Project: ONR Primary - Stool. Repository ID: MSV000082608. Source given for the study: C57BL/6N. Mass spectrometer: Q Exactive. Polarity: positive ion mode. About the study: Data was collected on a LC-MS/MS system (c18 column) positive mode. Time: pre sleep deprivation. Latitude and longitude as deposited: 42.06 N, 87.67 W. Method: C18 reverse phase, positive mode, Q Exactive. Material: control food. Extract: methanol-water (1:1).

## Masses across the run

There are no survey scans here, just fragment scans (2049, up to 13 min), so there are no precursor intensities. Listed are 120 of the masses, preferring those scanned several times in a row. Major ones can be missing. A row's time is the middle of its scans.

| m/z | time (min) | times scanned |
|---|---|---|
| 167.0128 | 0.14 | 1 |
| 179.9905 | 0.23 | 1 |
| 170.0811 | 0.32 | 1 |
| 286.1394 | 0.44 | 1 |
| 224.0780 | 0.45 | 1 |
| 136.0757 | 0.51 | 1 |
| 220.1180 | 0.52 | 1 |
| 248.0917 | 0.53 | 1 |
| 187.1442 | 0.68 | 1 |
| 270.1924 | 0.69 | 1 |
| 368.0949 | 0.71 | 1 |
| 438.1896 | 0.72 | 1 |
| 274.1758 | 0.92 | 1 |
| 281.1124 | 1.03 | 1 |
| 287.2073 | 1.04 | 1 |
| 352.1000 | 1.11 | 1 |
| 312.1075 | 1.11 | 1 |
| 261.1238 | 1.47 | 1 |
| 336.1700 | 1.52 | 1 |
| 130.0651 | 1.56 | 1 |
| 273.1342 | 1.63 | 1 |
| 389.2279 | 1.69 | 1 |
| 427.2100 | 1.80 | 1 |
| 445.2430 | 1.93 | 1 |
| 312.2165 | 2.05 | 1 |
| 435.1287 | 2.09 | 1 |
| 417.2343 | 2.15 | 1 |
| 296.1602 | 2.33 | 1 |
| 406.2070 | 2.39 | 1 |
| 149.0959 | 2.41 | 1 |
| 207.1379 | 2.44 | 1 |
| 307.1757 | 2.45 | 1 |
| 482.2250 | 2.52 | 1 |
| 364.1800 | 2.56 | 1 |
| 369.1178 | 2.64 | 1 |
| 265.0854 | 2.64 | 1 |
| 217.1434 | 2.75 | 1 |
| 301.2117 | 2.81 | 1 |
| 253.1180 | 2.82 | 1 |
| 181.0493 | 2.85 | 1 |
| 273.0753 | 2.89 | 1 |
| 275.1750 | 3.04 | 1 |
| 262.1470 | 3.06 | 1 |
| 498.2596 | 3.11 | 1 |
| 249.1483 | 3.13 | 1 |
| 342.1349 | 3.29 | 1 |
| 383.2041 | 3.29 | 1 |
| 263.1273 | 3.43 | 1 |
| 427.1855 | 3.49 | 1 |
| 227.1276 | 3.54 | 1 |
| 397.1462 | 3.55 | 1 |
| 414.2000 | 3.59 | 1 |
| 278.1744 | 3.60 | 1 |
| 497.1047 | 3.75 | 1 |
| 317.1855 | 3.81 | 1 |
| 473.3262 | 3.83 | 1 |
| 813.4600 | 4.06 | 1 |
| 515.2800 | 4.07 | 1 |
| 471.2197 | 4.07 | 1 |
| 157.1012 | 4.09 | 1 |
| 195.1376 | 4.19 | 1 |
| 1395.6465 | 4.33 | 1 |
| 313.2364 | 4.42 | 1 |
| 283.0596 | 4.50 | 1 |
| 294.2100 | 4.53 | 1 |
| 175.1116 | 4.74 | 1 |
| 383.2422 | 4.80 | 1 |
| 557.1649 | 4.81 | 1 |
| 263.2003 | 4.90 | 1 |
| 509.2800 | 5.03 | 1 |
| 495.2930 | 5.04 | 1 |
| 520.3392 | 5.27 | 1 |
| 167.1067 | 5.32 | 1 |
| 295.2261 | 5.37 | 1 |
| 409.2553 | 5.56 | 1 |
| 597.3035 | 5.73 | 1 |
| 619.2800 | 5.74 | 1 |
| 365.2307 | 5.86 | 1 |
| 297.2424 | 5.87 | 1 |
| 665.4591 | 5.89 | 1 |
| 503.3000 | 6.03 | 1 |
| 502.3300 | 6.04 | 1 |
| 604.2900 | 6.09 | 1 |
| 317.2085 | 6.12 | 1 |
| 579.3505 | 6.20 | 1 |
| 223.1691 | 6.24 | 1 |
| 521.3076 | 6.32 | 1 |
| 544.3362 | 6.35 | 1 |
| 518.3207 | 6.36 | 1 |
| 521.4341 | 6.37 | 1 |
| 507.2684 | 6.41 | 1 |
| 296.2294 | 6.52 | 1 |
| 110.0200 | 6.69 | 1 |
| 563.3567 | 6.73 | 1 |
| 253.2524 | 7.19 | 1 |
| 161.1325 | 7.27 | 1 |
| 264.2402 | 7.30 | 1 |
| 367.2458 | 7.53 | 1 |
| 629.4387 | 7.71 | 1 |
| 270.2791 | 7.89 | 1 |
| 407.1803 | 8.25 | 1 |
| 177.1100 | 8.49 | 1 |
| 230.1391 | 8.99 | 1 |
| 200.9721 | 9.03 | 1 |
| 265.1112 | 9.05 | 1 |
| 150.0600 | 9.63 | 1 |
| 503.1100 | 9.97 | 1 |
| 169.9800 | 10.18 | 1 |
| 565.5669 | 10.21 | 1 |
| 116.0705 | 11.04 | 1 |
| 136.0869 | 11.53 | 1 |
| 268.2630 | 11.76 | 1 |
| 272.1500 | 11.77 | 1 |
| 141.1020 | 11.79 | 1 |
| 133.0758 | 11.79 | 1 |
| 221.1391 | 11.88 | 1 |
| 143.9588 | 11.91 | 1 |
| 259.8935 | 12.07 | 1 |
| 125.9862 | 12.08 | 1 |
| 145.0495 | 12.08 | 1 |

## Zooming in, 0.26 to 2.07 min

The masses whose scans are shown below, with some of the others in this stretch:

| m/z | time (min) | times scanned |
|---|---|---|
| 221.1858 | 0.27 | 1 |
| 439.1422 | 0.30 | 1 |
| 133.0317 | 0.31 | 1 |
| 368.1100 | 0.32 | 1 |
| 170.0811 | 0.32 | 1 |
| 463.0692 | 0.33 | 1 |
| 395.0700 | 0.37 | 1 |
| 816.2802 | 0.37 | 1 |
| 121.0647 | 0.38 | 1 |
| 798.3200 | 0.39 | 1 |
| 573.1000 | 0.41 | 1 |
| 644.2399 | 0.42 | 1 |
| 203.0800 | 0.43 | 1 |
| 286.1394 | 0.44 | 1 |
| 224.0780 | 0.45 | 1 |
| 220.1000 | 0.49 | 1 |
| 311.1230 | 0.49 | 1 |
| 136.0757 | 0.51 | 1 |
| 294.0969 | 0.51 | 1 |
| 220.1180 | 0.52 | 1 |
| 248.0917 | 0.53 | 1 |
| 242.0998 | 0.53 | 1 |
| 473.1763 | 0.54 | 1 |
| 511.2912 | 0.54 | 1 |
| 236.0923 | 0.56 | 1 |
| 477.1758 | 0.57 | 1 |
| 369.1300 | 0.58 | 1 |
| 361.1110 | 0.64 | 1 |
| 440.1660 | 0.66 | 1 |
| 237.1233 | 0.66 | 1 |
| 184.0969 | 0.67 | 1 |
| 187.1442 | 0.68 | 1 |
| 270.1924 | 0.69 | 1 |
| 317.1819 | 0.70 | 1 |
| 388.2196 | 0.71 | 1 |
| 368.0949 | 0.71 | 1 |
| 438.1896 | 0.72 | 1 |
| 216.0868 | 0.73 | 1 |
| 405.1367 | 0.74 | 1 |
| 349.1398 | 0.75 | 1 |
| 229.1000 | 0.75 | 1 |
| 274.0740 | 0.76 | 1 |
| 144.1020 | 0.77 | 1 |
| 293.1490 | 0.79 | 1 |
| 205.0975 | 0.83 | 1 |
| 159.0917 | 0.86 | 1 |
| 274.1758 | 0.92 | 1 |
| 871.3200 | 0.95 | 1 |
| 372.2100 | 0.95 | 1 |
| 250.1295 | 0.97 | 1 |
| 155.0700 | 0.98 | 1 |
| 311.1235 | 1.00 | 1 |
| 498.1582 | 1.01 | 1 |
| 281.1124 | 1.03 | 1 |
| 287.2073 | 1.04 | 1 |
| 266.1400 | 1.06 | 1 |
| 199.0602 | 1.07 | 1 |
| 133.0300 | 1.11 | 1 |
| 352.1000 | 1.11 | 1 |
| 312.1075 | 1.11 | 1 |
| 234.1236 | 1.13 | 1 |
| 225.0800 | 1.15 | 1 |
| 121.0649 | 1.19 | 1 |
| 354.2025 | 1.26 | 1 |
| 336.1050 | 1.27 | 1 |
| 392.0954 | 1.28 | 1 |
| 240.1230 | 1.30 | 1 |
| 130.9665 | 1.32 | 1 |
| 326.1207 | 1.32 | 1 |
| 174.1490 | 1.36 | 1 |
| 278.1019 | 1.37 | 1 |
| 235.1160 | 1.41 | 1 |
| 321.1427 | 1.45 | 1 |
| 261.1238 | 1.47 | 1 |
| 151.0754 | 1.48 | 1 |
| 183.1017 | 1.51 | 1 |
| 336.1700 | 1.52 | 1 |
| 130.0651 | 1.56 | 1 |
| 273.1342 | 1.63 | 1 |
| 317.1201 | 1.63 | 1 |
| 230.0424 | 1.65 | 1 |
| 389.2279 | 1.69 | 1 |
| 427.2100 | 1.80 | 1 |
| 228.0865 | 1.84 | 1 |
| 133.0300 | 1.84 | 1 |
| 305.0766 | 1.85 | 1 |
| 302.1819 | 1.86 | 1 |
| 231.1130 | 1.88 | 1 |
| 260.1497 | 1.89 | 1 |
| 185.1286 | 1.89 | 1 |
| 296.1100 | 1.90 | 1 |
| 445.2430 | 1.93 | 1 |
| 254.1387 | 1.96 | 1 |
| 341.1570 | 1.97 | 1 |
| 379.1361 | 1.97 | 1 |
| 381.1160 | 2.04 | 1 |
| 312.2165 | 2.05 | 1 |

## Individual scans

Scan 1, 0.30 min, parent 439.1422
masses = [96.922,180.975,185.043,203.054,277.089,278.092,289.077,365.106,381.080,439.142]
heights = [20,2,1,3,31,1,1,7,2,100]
Likely formula C15H28O13 ([M+Na]+, ion C15H28NaO13+).
Assigned peaks:
  277.089 C9H18NaO8+
  365.106 C12H22NaO11+ loss of C3H6O2
  439.142 C15H28NaO13+ precursor

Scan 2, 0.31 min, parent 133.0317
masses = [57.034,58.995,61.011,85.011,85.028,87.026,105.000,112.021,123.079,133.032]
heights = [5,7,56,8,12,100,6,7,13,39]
Likely formula C5H8O2S ([M+H]+, ion C5H9O2S+).
Ranked candidates for C5H8O2S [M+H]+:
  0.42 3-methylsulfanyloxolan-2-one, CSC1CCOC1=O
  0.58 other
Assigned peaks:
  57.034 C3H5O+ loss of C2H4OS
  58.995 C2H3S+ loss of C3H6O2
  61.011 C2H5S+ loss of C3H4O2
  85.011 C4H5S+ loss of CH4O2
  85.028 C4H5O2+ loss of CH4S
  87.026 C4H7S+ loss of CH2O2
  105.000 C3H5O2S+ loss of C2H4
  133.032 C5H9O2S+ precursor

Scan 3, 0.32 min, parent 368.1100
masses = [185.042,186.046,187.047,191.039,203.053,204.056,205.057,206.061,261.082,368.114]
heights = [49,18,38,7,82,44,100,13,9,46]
Unknown.

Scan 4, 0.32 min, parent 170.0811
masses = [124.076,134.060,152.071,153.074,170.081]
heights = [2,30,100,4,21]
Best structure, with high confidence: pyridoxine, Cc1ncc(CO)c(CO)c1O (C8H11NO3, [M+H]+). Likely class: Pyridines and derivatives.
Ranked candidates for C8H11NO3 [M+H]+:
  0.90 pyridoxine, Cc1ncc(CO)c(CO)c1O
  0.10 other
Assigned peaks:
  134.060 C8H8NO+ loss of 2 H2O
  152.071 C8H10NO2+ loss of H2O
  170.081 C8H12NO3+ precursor

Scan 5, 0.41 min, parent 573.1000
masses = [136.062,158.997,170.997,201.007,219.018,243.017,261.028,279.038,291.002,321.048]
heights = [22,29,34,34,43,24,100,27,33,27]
Level 4: C24H16ClF3N8O4 | [M+H]+.
Assigned peaks:
  136.062 C5H6N5+
  158.997 C2H5ClFN2O3+

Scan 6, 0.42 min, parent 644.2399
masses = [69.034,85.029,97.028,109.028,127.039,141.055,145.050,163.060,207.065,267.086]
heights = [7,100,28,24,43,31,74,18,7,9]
Ion formula C25H42NO18+; adduct and structure open.
Assigned peaks:
  69.034 C4H5O+
  85.029 C4H5O2+
  97.028 C5H5O2+
  109.028 C6H5O2+
  127.039 C6H7O3+
  141.055 C7H9O3+
  145.050 C6H9O4+
  163.060 C6H11O5+
  207.065 C11H11O4+
  267.086 C13H15O6+

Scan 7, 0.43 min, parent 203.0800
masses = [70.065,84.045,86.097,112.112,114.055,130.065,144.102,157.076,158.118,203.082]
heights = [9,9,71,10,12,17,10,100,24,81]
Ion formula C11H11N2O2+; adduct and structure open.
Ranked candidates for C11H10N2O2 [M+H]+:
  0.06 Imino-tryptophan, N=C(Cc1c[nH]c2ccccc12)C(=O)O
  0.04 1,2,3,6-tetrahydropyrrolo[3,2-e]indole-2-carboxylic acid, O=C(O)C1Cc2c(ccc3[nH]ccc23)N1
  0.90 other
Assigned peaks:
  84.045 C4H6NO+
  114.055 C5H8NO2+ loss of C6H3N
  130.065 C9H8N+ loss of C2H3NO2
  157.076 C10H9N2+ loss of CH2O2
  203.082 C11H11N2O2+ precursor

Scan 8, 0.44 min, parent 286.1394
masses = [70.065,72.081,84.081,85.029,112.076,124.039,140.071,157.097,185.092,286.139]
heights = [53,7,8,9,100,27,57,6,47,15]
Likely formula C12H19N3O5 ([M+H]+, ion C12H20N3O5+).
Assigned peaks:
  70.065 C4H8N+
  72.081 C4H10N+
  84.081 C5H10N+
  85.029 C4H5O2+
  112.076 C6H10NO+
  124.039 C6H6NO2+
  140.071 C7H10NO2+
  157.097 C7H13N2O2+
  185.092 C8H13N2O3+
  286.139 C12H20N3O5+ precursor

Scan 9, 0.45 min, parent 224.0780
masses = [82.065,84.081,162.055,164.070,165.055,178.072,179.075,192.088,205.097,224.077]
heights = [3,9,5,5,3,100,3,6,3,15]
Likely formula C8H9N5O3 ([M+H]+, ion C8H10N5O3+).
Ranked candidates for C8H9N5O3 [M+H]+:
  0.46 2-[(6-oxo-1,7-dihydropurin-2-yl)amino]propanoic acid, CC(Nc1nc2nc[nH]c2c(=O)[nH]1)C(=O)O
  0.54 other
Assigned peaks:
  84.081 C5H10N+
  178.072 C7H8N5O+ loss of CH2O2
  224.077 C8H10N5O3+ precursor

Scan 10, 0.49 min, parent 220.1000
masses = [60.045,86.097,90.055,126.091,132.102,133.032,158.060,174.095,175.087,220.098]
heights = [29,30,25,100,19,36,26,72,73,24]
Likely formula C9H17NO3S ([M+H]+, ion C9H18NO3S+). Likely class: Carboxylic acids and derivatives.
Assigned peaks:
  60.045 C2H6NO+
  86.097 C5H12N+
  90.055 C3H8NO2+
  126.091 C7H12NO+ loss of C2H6O2S
  132.102 C6H14NO2+ loss of C3H4OS
  133.032 C5H9O2S+ loss of C4H9NO
  174.095 C8H16NOS+ loss of CH2O2
  220.098 C9H18NO3S+ precursor

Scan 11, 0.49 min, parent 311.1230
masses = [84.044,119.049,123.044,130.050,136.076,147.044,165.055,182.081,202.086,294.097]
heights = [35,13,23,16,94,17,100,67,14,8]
Glutamyltyrosine, C14H18N2O6, [M+H]+, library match (level 2). SMILES NC(CCC(O)=NC(Cc1ccc(O)cc1)C(=O)O)C(=O)O Stereochemistry is not determined. Class: Organic acids and derivatives > Carboxylic acids and derivatives.
Assigned peaks:
  84.044 C4H6NO+
  119.049 C8H7O+
  123.044 C7H7O2+
  130.050 C5H8NO3+
  136.076 C8H10NO+ tyrosine immonium
  147.044 C9H7O2+
  165.055 C9H9O3+ (piece *C(Cc1ccc(O)cc1)C(=O)O)
  182.081 C9H12NO3+
  202.086 C12H12NO2+
  294.097 C14H16NO6+ loss of NH3

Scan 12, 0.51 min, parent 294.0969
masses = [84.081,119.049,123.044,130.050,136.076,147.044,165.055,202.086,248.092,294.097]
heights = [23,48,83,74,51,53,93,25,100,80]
Elutes with scan 11, and the two masses fit one molecule, C14H18N2O6, as [M+H]+ there and [M+H-NH3]+ here. So this ion is probably C14H16NO6+.
Assigned peaks:
  119.049 C8H7O+
  123.044 C7H7O2+
  130.050 C5H8NO3+
  147.044 C9H7O2+
  165.055 C9H9O3+
  202.086 C12H12NO2+ loss of C2H4O4
  248.092 C13H14NO4+ loss of CH2O2
  294.097 C14H16NO6+ precursor

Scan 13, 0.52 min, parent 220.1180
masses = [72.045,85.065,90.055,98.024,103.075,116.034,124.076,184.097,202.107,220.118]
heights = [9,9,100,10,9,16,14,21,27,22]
C9H17NO5, seen as [M+H]+. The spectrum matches pantothenic acid, CC(C)(CO)C(O)C(=O)NCCC(=O)O (MSI level 2).
Assigned peaks:
  72.045 C3H6NO+
  85.065 C5H9O+
  90.055 C3H8NO2+
  98.024 C4H4NO2+
  103.075 C5H11O2+ (piece *C(O)C(C)(C)CO)
  116.034 C4H6NO3+ (piece *C(=O)NCCC(=O)O)
  124.076 C7H10NO+
  184.097 C9H14NO3+ loss of 2 H2O
  202.107 C9H16NO4+ loss of H2O
  220.118 C9H18NO5+ precursor

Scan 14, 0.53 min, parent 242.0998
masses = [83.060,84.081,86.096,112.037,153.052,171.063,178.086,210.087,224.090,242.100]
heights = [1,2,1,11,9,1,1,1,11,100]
Appears at about the same time as scan 13, and together they fit one molecule, C9H17NO5, as [M+H]+ there and [M+Na]+ here. Level 2: pantothenic acid | C9H17NO5 | [M+Na]+ | CC(C)(CO)C(O)C(=O)NCCC(=O)O. Class: Organic oxygen compounds / Organooxygen compounds.
Assigned peaks:
  112.037 C3H7NNaO2+
  153.052 C6H10NaO3+ loss of C3H7NO2
  171.063 C6H12NaO4+ loss of C3H5NO
  224.090 C9H15NNaO4+ loss of H2O
  242.100 C9H17NNaO5+ precursor

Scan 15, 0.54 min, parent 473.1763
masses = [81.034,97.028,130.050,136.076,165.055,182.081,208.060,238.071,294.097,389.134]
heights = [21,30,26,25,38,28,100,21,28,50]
Likely formula C20H28N2O11 ([M+H]+, ion C20H29N2O11+).
Ranked candidates for C20H28N2O11 [M+H]+:
  0.12 O=C(CCC(NCC(=O)C(O)C(O)C(O)CO)C(=O)O)NC(Cc1ccc(O)cc1)C(=O)O (in silico)
  0.88 other
Assigned peaks:
  81.034 C5H5O+
  97.028 C5H5O2+
  130.050 C5H8NO3+
  136.076 C8H10NO+
  165.055 C9H9O3+
  182.081 C9H12NO3+
  208.060 C10H10NO4+
  238.071 C11H12NO5+
  294.097 C14H16NO6+
  389.134 C19H21N2O7+

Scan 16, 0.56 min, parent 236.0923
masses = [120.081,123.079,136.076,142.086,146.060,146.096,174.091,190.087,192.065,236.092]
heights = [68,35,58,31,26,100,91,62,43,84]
Ion formula C12H14NO4+; adduct and structure open.
Assigned peaks:
  120.081 C8H10N+
  136.076 C8H10NO+
  146.060 C9H8NO+ loss of C3H6O3
  146.096 C10H12N+ loss of C2H2O4
  174.091 C11H12NO+ loss of CH2O3
  190.087 C11H12NO2+ loss of CH2O2
  192.065 C10H10NO3+ loss of C2H4O
  236.092 C12H14NO4+ precursor

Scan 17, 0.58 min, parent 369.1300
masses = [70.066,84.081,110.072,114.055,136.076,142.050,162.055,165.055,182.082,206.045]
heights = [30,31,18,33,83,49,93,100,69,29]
By mass alone: 142.050 C6H8NO3+, 136.076 C8H10NO+, 114.055 C5H8NO2+, 84.081 C5H10N+, 70.066 C4H8N+.

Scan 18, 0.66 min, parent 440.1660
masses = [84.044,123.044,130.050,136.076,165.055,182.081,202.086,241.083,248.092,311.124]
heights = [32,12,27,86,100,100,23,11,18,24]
Likely formula C19H25N3O9 ([M+H]+, ion C19H26N3O9+). Likely class: Carboxylic acids and derivatives.
Ranked candidates for C19H25N3O9 [M+H]+:
  0.15 NC(CCC(=O)NC(CCC(=O)NC(Cc1ccc(O)cc1)C(=O)O)C(=O)O)C(=O)O (in silico)
  0.03 NC(CCC(=O)NC(CCC(=O)O)C(=O)NC(Cc1ccc(O)cc1)C(=O)O)C(=O)O (in silico)
  0.82 other
Assigned peaks:
  84.044 C4H6NO+
  123.044 C7H7O2+
  130.050 C5H8NO3+
  136.076 C8H10NO+
  165.055 C9H9O3+
  182.081 C9H12NO3+
  202.086 C12H12NO2+
  248.092 C13H14NO4+
  311.124 C14H19N2O6+

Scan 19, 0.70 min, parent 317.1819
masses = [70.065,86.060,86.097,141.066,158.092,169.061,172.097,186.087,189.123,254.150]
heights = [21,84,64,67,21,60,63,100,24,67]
Likely formula C13H24N4O5 ([M+H]+, ion C13H25N4O5+).
Ranked candidates for C13H24N4O5 [M+H]+:
  0.14 Ala-Asn-Leu, CC(C)CC(NC(=O)C(CC(N)=O)NC(=O)C(C)N)C(=O)O
  0.07 Ala-Asn-Ile, CCC(C)C(NC(=O)C(CC(N)=O)NC(=O)C(C)N)C(=O)O
  0.79 other
Assigned peaks:
  70.065 C4H8N+
  86.060 C4H8NO+
  86.097 C5H12N+
  141.066 C6H9N2O2+
  158.092 C6H12N3O2+
  169.061 C7H9N2O3+
  172.097 C8H14NO3+
  186.087 C7H12N3O3+
  189.123 C8H17N2O3+
  254.150 C12H20N3O3+ loss of CH5NO2

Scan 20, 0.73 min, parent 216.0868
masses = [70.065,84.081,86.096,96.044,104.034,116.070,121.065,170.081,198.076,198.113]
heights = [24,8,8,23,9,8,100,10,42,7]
Likely formula C9H13NO5 ([M+H]+, ion C9H14NO5+). Likely class: Carboxylic acids and derivatives.
Ranked candidates for C9H13NO5 [M+H]+:
  0.17 Succinyl-L-proline, O=C(O)CCC(=O)N1CCCC1C(=O)O
  0.83 other
Assigned peaks:
  70.065 C4H8N+
  84.081 C5H10N+
  86.096 C5H12N+
  96.044 C5H6NO+
  104.034 C3H6NO3+
  116.070 C5H10NO2+
  121.065 C8H9O+ loss of CH5NO4
  170.081 C8H12NO3+ loss of CH2O2
  198.076 C9H12NO4+ loss of H2O

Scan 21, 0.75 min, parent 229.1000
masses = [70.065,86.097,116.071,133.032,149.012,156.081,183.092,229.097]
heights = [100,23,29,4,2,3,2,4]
Tentative composition C10H17N2O2S+. Another ion of the same compound would help confirm this.
Assigned peaks:
  70.065 C4H8N+
  86.097 C5H12N+
  116.071 C5H10NO2+
  133.032 C5H9O2S+ loss of C5H8N2

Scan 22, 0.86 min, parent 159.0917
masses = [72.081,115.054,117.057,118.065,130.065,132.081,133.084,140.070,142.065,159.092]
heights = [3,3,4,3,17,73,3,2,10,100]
Ion formula C10H11N2+; adduct and structure open.
Assigned peaks:
  115.054 C9H7+ loss of CH4N2
  118.065 C8H8N+ loss of C2H3N
  130.065 C9H8N+ loss of CH3N
  132.081 C9H10N+ loss of HCN
  142.065 C10H8N+ loss of NH3
  159.092 C10H11N2+ precursor

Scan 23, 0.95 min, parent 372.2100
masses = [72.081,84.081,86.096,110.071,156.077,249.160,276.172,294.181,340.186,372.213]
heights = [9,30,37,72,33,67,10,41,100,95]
Tentative composition C17H30N3O6+.
Assigned peaks:
  72.081 C4H10N+
  84.081 C5H10N+
  86.096 C5H12N+
  110.071 C5H8N3+
  156.077 C6H10N3O2+
  249.160 C14H21N2O2+
  294.181 C15H24N3O3+ loss of C2H6O3
  340.186 C16H26N3O5+ loss of CH4O
  372.213 C17H30N3O6+ precursor

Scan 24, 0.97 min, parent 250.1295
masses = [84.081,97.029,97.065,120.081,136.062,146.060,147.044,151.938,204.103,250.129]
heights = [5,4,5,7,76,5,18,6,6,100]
Likely formula C11H15N5O2 ([M+H]+, ion C11H16N5O2+).
Assigned peaks:
  84.081 C5H10N+
  97.065 C6H9O+
  120.081 C8H10N+
  136.062 C5H6N5+
  146.060 C9H8NO+
  250.129 C11H16N5O2+ precursor

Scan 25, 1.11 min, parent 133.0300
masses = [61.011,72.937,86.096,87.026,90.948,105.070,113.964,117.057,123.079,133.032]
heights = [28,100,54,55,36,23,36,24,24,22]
Not annotated.

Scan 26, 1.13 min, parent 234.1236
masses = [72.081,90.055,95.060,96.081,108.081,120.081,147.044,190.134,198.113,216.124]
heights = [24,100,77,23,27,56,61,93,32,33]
Tentative composition C12H16N3O2+. This spectrum alone may not be enough to confirm it.
Ranked candidates for C12H15N3O2 [M+H]+:
  0.22 Cc1ccc(C)n1C(Cc1cnc[nH]1)C(=O)O
  0.07 Cc1cc(C(=O)O)c(C)n1CCc1cnc[nH]1
  0.71 other
Assigned peaks:
  72.081 C4H10N+
  90.055 C3H8NO2+
  95.060 C5H7N2+
  96.081 C6H10N+
  108.081 C7H10N+
  120.081 C8H10N+
  147.044 C9H7O2+ loss of C3H9N3
  190.134 C11H16N3+ loss of CO2

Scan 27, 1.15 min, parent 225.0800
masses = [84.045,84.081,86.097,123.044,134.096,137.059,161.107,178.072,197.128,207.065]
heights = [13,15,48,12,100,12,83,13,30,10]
By mass alone: 161.107 C10H13N2+, 134.096 C9H12N+, 86.097 C5H12N+, 84.081 C5H10N+, 84.045 C4H6NO+.

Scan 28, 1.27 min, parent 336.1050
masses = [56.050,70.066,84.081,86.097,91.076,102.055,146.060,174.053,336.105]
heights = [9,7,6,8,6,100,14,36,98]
Ranked ion formulas (unconfirmed): C14H19NNaO7+ 0.51. If right, neutral C14H19NO7, [M+Na]+. Assuming C14H19NNaO7+: fragment formulas: 174.053 C8H9NNaO2+, 146.060 C9H8NO+, 102.055 C4H8NO2+, 91.076 C4H11O2+, 86.097 C5H12N+, 84.081 C5H10N+, 70.066 C4H8N+, 56.050 C3H6N+. Precursor loses C6H10O5 to 174.053.

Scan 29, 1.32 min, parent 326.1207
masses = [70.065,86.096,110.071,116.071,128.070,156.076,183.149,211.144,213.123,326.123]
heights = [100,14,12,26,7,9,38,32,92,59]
By mass alone: 156.076 C6H10N3O2+, 116.071 C5H10NO2+, 110.071 C5H8N3+, 86.096 C5H12N+, 70.065 C4H8N+.

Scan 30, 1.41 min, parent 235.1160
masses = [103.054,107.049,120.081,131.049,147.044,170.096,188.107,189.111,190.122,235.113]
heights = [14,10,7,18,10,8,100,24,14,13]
Ion formula C13H16NO3+; adduct and structure open. What was isolated is the M+1 isotope of that ion.

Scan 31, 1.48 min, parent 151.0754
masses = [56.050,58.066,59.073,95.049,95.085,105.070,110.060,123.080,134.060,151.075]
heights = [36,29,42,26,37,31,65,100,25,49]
Ion formula C9H11O2+; adduct and structure open.

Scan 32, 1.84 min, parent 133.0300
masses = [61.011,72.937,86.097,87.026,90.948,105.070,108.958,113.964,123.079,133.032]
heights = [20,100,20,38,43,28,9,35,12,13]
No annotation.

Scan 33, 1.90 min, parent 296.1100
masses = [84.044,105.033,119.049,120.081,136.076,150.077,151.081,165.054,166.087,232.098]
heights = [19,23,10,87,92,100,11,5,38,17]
By mass alone: 166.087 C9H12NO2+, 150.077 C6H8N5+, 136.076 C8H10NO+, 120.081 C8H10N+, 84.044 C4H6NO+.

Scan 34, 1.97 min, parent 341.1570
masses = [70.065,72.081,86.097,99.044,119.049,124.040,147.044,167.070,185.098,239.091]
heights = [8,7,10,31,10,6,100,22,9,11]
By mass alone: 124.040 C6H6NO2+, 99.044 C5H7O2+, 86.097 C5H12N+, 72.081 C4H10N+, 70.065 C4H8N+.

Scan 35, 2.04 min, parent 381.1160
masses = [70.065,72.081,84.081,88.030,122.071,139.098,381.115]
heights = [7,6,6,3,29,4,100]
Ranked ion formulas (unconfirmed): C23H17N4S+ 0.34; C12H22N4O8P+ 0.09. By mass alone: 139.098 C6H11N4+, 122.071 C6H8N3+, 84.081 C5H10N+, 72.081 C4H10N+, 70.065 C4H8N+.

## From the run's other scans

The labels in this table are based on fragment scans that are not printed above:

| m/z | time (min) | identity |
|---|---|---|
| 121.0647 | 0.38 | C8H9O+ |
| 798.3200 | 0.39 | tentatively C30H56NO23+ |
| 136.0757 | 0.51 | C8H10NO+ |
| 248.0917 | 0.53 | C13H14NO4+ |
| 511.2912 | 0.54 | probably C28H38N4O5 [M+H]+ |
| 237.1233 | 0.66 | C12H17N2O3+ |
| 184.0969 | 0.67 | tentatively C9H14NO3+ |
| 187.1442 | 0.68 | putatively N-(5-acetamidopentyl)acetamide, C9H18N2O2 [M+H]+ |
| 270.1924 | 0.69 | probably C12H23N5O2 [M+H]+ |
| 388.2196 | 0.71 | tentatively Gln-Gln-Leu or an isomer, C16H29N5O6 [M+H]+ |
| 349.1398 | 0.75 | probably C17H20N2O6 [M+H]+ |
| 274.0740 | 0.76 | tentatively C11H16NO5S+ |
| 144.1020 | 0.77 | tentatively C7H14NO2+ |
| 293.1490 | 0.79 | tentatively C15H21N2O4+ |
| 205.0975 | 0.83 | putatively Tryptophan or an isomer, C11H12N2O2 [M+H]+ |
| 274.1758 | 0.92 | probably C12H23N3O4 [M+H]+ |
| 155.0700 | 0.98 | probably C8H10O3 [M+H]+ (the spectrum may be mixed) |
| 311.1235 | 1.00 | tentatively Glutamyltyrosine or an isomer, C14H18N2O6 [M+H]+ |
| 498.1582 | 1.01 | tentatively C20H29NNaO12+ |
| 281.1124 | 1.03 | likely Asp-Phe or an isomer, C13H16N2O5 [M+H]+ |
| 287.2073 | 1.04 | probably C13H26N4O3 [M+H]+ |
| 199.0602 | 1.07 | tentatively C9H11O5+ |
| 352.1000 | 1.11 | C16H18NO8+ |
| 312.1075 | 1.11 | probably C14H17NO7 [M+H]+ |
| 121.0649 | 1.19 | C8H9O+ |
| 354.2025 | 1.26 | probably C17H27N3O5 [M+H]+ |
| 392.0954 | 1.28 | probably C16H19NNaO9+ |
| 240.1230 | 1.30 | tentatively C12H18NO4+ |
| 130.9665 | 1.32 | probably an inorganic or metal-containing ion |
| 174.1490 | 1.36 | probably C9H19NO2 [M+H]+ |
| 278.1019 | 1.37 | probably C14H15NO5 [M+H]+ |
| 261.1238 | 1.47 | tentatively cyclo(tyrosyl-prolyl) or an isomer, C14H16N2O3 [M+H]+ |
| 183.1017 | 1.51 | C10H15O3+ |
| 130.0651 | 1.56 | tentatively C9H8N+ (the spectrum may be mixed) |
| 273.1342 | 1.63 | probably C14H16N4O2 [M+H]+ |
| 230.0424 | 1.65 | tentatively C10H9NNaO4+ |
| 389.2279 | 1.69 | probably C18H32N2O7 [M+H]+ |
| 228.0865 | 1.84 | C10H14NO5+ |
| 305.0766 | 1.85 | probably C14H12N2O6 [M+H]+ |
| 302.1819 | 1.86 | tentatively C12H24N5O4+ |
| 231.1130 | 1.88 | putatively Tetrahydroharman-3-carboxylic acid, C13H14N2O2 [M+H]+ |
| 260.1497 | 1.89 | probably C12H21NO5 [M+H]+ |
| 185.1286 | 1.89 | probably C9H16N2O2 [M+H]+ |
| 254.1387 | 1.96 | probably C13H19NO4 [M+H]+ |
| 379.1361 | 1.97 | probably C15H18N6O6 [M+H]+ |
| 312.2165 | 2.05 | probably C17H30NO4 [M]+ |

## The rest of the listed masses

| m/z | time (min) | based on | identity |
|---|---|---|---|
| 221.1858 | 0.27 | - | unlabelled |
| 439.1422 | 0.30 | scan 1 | probably C15H28O13 [M+Na]+ |
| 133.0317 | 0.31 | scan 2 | probably C5H8O2S [M+H]+ |
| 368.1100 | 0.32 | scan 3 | unlabelled |
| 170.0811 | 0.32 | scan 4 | pyridoxine, C8H11NO3 [M+H]+ |
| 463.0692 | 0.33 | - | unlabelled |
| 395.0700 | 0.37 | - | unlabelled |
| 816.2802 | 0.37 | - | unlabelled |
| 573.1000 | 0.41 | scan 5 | probably C24H16ClF3N8O4 [M+H]+ |
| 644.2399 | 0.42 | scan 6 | C25H42NO18+ |
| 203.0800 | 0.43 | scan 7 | C11H11N2O2+ |
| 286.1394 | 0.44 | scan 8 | probably C12H19N3O5 [M+H]+ |
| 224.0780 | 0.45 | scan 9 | probably C8H9N5O3 [M+H]+ |
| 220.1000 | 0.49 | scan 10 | probably C9H17NO3S [M+H]+ |
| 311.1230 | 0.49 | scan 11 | putatively Glutamyltyrosine, C14H18N2O6 [M+H]+ |
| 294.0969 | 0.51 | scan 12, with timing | probably [M+H-NH3]+ of the molecule that gives 311.1230 (putatively Glutamyltyrosine) |
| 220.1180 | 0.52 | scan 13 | putatively pantothenic acid, C9H17NO5 [M+H]+ |
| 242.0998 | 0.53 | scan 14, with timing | probably [M+Na]+ of the molecule that gives 220.1180 (putatively pantothenic acid) |
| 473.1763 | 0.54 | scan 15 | probably C20H28N2O11 [M+H]+ |
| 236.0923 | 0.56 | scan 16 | C12H14NO4+ |
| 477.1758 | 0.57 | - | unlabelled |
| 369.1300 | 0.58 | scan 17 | unlabelled |
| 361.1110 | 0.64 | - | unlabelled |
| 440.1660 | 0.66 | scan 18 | probably C19H25N3O9 [M+H]+ |
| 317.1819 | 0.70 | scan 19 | probably C13H24N4O5 [M+H]+ |
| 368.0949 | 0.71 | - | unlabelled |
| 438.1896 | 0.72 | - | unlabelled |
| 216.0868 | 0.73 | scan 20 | probably C9H13NO5 [M+H]+ |
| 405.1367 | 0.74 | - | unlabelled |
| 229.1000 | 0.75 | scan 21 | tentatively C10H17N2O2S+ |
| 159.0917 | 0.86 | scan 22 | C10H11N2+ |
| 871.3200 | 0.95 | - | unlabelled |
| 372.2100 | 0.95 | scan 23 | tentatively C17H30N3O6+ |
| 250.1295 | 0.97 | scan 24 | probably C11H15N5O2 [M+H]+ |
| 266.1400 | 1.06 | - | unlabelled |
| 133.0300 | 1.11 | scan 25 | unlabelled |
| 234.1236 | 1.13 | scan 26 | tentatively C12H16N3O2+ |
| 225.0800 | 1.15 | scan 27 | unlabelled |
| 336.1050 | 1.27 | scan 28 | unlabelled |
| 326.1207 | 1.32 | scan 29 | unlabelled |
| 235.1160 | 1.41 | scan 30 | perhaps an isotope peak of C13H16NO3+ |
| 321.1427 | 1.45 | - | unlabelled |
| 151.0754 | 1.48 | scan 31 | probably C9H11O2+ |
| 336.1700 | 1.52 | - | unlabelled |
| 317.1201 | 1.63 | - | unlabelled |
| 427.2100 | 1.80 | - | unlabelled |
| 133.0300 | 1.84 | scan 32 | unlabelled |
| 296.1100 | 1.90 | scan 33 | unlabelled |
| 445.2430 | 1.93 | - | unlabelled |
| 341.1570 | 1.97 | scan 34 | unlabelled |
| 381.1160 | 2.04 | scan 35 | unlabelled |

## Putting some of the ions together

- At 0.49 min, 2 masses probably come from one molecule, putatively Glutamyltyrosine (C14H18N2O6): 311.1230 [M+H]+ and 294.0969 [M+H-NH3]+.
- At 0.52 min, 2 masses probably come from one molecule, putatively pantothenic acid (C9H17NO5): 220.1180 [M+H]+ and 242.0998 [M+Na]+.